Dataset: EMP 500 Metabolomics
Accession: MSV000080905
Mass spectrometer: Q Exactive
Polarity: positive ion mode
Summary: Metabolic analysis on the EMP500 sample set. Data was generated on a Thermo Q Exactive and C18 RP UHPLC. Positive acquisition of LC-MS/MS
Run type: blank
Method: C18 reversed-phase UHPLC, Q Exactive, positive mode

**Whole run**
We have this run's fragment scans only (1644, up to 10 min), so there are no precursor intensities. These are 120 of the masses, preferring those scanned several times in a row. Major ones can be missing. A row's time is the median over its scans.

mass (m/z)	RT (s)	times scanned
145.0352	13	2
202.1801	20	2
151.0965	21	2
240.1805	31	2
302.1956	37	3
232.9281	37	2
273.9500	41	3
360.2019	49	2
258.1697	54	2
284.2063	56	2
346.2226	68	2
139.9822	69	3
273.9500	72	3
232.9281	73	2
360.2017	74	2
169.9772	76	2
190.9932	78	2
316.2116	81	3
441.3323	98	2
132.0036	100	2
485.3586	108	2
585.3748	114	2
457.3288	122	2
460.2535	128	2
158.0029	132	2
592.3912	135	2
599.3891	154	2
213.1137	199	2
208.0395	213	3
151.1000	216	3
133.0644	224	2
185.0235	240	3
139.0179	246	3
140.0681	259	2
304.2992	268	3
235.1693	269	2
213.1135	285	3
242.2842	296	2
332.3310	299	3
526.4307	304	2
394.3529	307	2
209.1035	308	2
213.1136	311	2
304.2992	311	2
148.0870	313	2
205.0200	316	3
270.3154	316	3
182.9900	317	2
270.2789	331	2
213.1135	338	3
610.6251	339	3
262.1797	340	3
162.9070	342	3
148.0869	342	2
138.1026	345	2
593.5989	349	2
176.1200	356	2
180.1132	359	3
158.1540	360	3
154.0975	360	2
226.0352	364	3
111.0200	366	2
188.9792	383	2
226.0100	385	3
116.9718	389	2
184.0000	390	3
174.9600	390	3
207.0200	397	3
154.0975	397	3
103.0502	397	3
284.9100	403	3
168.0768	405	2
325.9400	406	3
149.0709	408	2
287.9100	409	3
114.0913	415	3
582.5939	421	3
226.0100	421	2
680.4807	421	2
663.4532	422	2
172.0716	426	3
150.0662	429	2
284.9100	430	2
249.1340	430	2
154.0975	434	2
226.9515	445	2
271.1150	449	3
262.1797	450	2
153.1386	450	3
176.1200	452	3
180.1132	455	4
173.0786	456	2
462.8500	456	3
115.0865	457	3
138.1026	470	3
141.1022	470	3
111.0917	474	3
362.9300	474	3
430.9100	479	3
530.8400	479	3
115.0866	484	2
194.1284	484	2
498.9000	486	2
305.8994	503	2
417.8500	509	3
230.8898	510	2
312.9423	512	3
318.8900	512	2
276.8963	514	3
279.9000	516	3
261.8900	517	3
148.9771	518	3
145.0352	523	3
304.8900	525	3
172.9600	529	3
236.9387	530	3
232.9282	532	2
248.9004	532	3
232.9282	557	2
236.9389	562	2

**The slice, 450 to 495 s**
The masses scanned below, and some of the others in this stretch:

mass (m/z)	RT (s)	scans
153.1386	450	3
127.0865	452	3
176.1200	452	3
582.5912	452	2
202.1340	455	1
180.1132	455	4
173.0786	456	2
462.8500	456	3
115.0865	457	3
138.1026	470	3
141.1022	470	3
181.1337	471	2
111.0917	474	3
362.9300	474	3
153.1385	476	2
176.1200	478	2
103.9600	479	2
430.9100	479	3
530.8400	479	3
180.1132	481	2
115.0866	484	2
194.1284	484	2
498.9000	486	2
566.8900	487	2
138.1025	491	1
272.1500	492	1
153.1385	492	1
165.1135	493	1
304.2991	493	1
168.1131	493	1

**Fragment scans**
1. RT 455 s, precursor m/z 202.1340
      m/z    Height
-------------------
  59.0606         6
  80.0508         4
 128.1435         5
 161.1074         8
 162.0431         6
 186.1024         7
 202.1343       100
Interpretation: Composition C12H16N3+; not identified further.
Assigned peaks:
  m/z 59.0606 C2H7N2+
  m/z 161.1074 C10H13N2+ (loss of C2H3N)
  m/z 186.1024 C11H12N3+ (loss of CH4)
  m/z 202.1343 precursor

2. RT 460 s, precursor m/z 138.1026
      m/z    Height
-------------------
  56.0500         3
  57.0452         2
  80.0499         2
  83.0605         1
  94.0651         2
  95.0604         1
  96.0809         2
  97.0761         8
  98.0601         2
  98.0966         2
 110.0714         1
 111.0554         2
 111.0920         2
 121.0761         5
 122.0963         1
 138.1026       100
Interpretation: Composition C7H12N3+; not identified further.
Assigned peaks:
  m/z 56.0500 C3H6N+ (loss of C4H6N2)
  m/z 57.0452 C2H5N2+ (loss of C5H7N)
  m/z 80.0499 C5H6N+ (loss of C2H6N2)
  m/z 83.0605 C4H7N2+ (loss of C3H5N)
  m/z 94.0651 C6H8N+ (loss of CH4N2)
  m/z 95.0604 C5H7N2+ (loss of C2H5N)
  m/z 96.0809 C6H10N+ (loss of CH2N2)
  m/z 97.0761 C5H9N2+ (loss of C2H3N)
  m/z 98.0966 C6H12N+ (loss of CN2)
  m/z 110.0714 C5H8N3+ (loss of C2H4)
  m/z 111.0920 C6H11N2+ (loss of HCN)
  m/z 121.0761 C7H9N2+ (loss of NH3)
  m/z 138.1026 precursor

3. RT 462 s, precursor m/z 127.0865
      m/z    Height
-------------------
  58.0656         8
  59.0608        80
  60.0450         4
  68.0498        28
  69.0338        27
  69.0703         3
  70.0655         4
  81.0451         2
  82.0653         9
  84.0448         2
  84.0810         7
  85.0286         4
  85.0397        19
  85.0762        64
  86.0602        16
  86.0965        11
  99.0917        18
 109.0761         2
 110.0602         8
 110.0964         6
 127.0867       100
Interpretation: Likely formula C6H10N2O ([M+H]+, ion C6H11N2O+).
Assigned peaks:
  m/z 58.0656 C3H8N+ (loss of C3H3NO)
  m/z 59.0608 C2H7N2+ (loss of C4H4O)
  m/z 60.0450 C2H6NO+ (loss of C4H5N)
  m/z 68.0498 C4H6N+ (loss of C2H5NO)
  m/z 69.0338 C4H5O+ (loss of C2H6N2)
  m/z 69.0703 C5H9+ (loss of CH2N2O)
  m/z 70.0655 C4H8N+ (loss of C2H3NO)
  m/z 82.0653 C5H8N+ (loss of CH3NO)
  m/z 84.0810 C5H10N+ (loss of HNCO)
  m/z 85.0397 C3H5N2O+ (loss of C3H6)
  m/z 85.0762 C4H9N2+ (loss of C2H2O)
  m/z 86.0602 C4H8NO+ (loss of C2H3N)
  m/z 99.0917 C5H11N2+ (loss of CO)
  m/z 110.0602 C6H8NO+ (loss of NH3)
  m/z 127.0867 precursor
Ranked candidates for C6H10N2O [M+H]+:
  2,4-dimethyl-4,5-dihydro-1H-pyrimidin-6-one, CC1=NC(C)CC(=O)N1, p=0.45
  2-methyl-1,4,5,6-tetrahydro-1,3-diazepin-7-one, CC1=NCCCC(=O)N1, p=0.06
  none of these, p=0.49

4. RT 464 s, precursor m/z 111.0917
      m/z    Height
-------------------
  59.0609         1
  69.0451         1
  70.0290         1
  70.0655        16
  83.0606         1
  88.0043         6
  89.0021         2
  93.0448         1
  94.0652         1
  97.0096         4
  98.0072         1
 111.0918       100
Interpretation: Composition C6H11N2+; not identified further.
Assigned peaks:
  m/z 59.0609 C2H7N2+ (loss of C4H4)
  m/z 69.0451 C3H5N2+ (loss of C3H6)
  m/z 70.0655 C4H8N+ (loss of C2H3N)
  m/z 83.0606 C4H7N2+ (loss of C2H4)
  m/z 94.0652 C6H8N+ (loss of NH3)
  m/z 111.0918 precursor

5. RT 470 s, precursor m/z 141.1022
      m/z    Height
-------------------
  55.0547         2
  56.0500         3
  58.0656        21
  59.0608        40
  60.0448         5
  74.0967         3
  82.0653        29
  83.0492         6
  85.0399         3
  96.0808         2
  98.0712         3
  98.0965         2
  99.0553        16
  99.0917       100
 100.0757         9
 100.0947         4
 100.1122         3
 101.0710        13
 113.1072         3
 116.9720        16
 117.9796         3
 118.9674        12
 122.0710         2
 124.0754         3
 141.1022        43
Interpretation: Composition C7H13N2O+; not identified further.
Assigned peaks:
  m/z 58.0656 C3H8N+ (loss of C4H5NO)
  m/z 59.0608 C2H7N2+ (loss of C5H6O)
  m/z 60.0448 C2H6NO+ (loss of C5H7N)
  m/z 82.0653 C5H8N+ (loss of C2H5NO)
  m/z 83.0492 C5H7O+ (loss of C2H6N2)
  m/z 99.0553 C4H7N2O+ (loss of C3H6)
  m/z 99.0917 C5H11N2+ (loss of C2H2O)
  m/z 100.0757 C5H10NO+ (loss of C2H3N)
  m/z 101.0710 C4H9N2O+ (loss of C3H4)
  m/z 141.1022 precursor

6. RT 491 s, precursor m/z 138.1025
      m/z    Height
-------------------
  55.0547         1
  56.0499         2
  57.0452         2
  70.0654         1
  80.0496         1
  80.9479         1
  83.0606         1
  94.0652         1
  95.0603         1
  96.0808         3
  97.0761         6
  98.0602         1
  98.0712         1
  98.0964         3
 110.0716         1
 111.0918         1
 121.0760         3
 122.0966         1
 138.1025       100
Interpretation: Composition C7H12N3+; not identified further.
Assigned peaks:
  m/z 55.0547 C4H7+ (loss of C3H5N3)
  m/z 56.0499 C3H6N+ (loss of C4H6N2)
  m/z 57.0452 C2H5N2+ (loss of C5H7N)
  m/z 70.0654 C4H8N+ (loss of C3H4N2)
  m/z 80.0496 C5H6N+ (loss of C2H6N2)
  m/z 83.0606 C4H7N2+ (loss of C3H5N)
  m/z 94.0652 C6H8N+ (loss of CH4N2)
  m/z 95.0603 C5H7N2+ (loss of C2H5N)
  m/z 96.0808 C6H10N+ (loss of CH2N2)
  m/z 97.0761 C5H9N2+ (loss of C2H3N)
  m/z 98.0712 C4H8N3+ (loss of C3H4)
  m/z 98.0964 C6H12N+ (loss of CN2)
  m/z 110.0716 C5H8N3+ (loss of C2H4)
  m/z 111.0918 C6H11N2+ (loss of HCN)
  m/z 121.0760 C7H9N2+ (loss of NH3)
  m/z 138.1025 precursor

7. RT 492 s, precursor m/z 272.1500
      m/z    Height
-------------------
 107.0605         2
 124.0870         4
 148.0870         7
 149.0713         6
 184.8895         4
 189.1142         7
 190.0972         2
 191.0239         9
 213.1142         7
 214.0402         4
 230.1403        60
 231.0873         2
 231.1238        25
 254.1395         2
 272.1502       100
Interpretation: Composition C14H18N5O+; not identified further. This ion alone may not settle the call.
Assigned peaks:
  m/z 124.0870 C6H10N3+
  m/z 148.0870 C8H10N3+
  m/z 149.0713 C8H9N2O+
  m/z 189.1142 C10H13N4+ (loss of C4H5NO)
  m/z 213.1142 C12H13N4+ (loss of C2H5NO)
  m/z 230.1403 C12H16N5+ (loss of C2H2O)
  m/z 231.1238 C12H15N4O+ (loss of C2H3N)
  m/z 272.1502 precursor

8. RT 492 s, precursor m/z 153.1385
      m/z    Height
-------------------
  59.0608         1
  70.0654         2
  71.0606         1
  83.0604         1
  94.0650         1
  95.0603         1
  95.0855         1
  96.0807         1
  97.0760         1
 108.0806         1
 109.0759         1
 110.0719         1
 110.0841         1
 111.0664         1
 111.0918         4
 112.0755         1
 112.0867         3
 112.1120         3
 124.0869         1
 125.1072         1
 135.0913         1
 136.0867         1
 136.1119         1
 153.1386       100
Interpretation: Composition C9H17N2+; not identified further.
Assigned peaks:
  m/z 59.0608 C2H7N2+ (loss of C7H10)
  m/z 70.0654 C4H8N+ (loss of C5H9N)
  m/z 71.0606 C3H7N2+ (loss of C6H10)
  m/z 83.0604 C4H7N2+ (loss of C5H10)
  m/z 94.0650 C6H8N+ (loss of C3H9N)
  m/z 95.0603 C5H7N2+ (loss of C4H10)
  m/z 95.0855 C7H11+ (loss of C2H6N2)
  m/z 96.0807 C6H10N+ (loss of C3H7N)
  m/z 97.0760 C5H9N2+ (loss of C4H8)
  m/z 108.0806 C7H10N+ (loss of C2H7N)
  m/z 109.0759 C6H9N2+ (loss of C3H8)
  m/z 111.0918 C6H11N2+ (loss of C3H6)
  m/z 112.1120 C7H14N+ (loss of C2H3N)
  m/z 125.1072 C7H13N2+ (loss of C2H4)
  m/z 136.1119 C9H14N+ (loss of NH3)
  m/z 153.1386 precursor

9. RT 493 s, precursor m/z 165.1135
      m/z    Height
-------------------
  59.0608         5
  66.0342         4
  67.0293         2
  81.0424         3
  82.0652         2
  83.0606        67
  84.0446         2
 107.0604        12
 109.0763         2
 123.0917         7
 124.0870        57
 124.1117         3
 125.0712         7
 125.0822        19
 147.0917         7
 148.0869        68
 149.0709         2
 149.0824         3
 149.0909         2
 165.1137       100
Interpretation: Composition C8H13N4+; not identified further.
Assigned peaks:
  m/z 59.0608 C2H7N2+
  m/z 66.0342 C4H4N+ (loss of C4H9N3)
  m/z 83.0606 C4H7N2+ (loss of C4H6N2)
  m/z 107.0604 C6H7N2+ (loss of C2H6N2)
  m/z 123.0917 C7H11N2+ (loss of CH2N2)
  m/z 124.0870 C6H10N3+ (loss of C2H3N)
  m/z 125.0822 C5H9N4+ (loss of C3H4)
  m/z 148.0869 C8H10N3+ (loss of NH3)
  m/z 149.0824 C7H9N4+ (loss of CH4)
  m/z 165.1137 precursor

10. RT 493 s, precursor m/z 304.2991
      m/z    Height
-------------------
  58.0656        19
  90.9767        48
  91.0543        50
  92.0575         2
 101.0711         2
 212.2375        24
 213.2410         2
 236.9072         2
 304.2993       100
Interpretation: [M]+ of C21H38N: Benzododecinium, CCCCCCCCCCCC[N+](C)(C)Cc1ccccc1, or an isomer much like it. Class: Benzene and substituted derivatives.
Assigned peaks:
  m/z 58.0656 C3H8N+
  m/z 91.0543 C7H7+
  m/z 212.2375 C14H30N+ (loss of C7H8)
  m/z 304.2993 precursor
Ranked candidates for C21H38N [M]+:
  Benzododecinium, CCCCCCCCCCCC[N+](C)(C)Cc1ccccc1, p=0.46
  none of these, p=0.54

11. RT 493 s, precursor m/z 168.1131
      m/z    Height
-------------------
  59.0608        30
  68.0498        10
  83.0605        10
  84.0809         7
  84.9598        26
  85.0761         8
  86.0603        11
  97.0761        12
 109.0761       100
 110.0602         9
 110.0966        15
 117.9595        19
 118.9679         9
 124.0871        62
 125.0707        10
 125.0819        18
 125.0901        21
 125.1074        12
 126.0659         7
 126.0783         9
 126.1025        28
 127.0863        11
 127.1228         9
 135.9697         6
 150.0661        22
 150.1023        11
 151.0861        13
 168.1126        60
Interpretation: Likely formula C8H13N3O ([M+H]+, ion C8H14N3O+).
Assigned peaks:
  m/z 59.0608 C2H7N2+
  m/z 68.0498 C4H6N+
  m/z 83.0605 C4H7N2+ (loss of C4H7NO)
  m/z 84.0809 C5H10N+ (loss of C3H4N2O)
  m/z 85.0761 C4H9N2+ (loss of C4H5NO)
  m/z 86.0603 C4H8NO+ (loss of C4H6N2)
  m/z 97.0761 C5H9N2+ (loss of C3H5NO)
  m/z 109.0761 C6H9N2+ (loss of C2H5NO)
  m/z 110.0602 C6H8NO+ (loss of C2H6N2)
  m/z 110.0966 C7H12N+ (loss of CH2N2O)
  m/z 124.0871 C6H10N3+ (loss of C2H4O)
  m/z 125.0707 C6H9N2O+ (loss of C2H5N)
  m/z 125.1074 C7H13N2+ (loss of HNCO)
  m/z 126.0659 C5H8N3O+ (loss of C3H6)
  m/z 126.1025 C6H12N3+ (loss of C2H2O)
  m/z 127.0863 C6H11N2O+ (loss of C2H3N)
  m/z 150.1023 C8H12N3+ (loss of H2O)
  m/z 151.0861 C8H11N2O+ (loss of NH3)
  m/z 168.1126 precursor

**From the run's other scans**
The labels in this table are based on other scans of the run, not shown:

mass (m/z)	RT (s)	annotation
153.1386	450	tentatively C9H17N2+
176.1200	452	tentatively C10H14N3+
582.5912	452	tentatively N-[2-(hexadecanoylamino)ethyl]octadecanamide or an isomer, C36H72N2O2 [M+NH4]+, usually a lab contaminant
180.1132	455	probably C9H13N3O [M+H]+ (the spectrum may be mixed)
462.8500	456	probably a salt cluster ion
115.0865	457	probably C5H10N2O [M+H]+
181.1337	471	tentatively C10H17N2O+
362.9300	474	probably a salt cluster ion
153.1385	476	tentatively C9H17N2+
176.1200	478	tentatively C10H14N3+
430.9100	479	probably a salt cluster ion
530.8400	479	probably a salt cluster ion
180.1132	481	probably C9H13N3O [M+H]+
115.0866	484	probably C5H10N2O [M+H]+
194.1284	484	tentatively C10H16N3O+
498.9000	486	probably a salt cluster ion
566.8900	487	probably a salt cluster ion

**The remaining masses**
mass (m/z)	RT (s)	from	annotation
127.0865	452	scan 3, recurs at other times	probably C6H10N2O [M+H]+ (perhaps background, or a peak's tail)
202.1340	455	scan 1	C12H16N3+
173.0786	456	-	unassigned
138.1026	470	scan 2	C7H12N3+
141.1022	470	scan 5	C7H13N2O+
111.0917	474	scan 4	C6H11N2+
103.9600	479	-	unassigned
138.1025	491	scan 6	C7H12N3+
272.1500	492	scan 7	probably C14H18N5O+
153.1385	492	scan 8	C9H17N2+
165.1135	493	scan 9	C8H13N4+
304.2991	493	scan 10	Benzododecinium or an isomer, C21H38N [M]+, usually a lab contaminant
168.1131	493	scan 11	probably C8H13N3O [M+H]+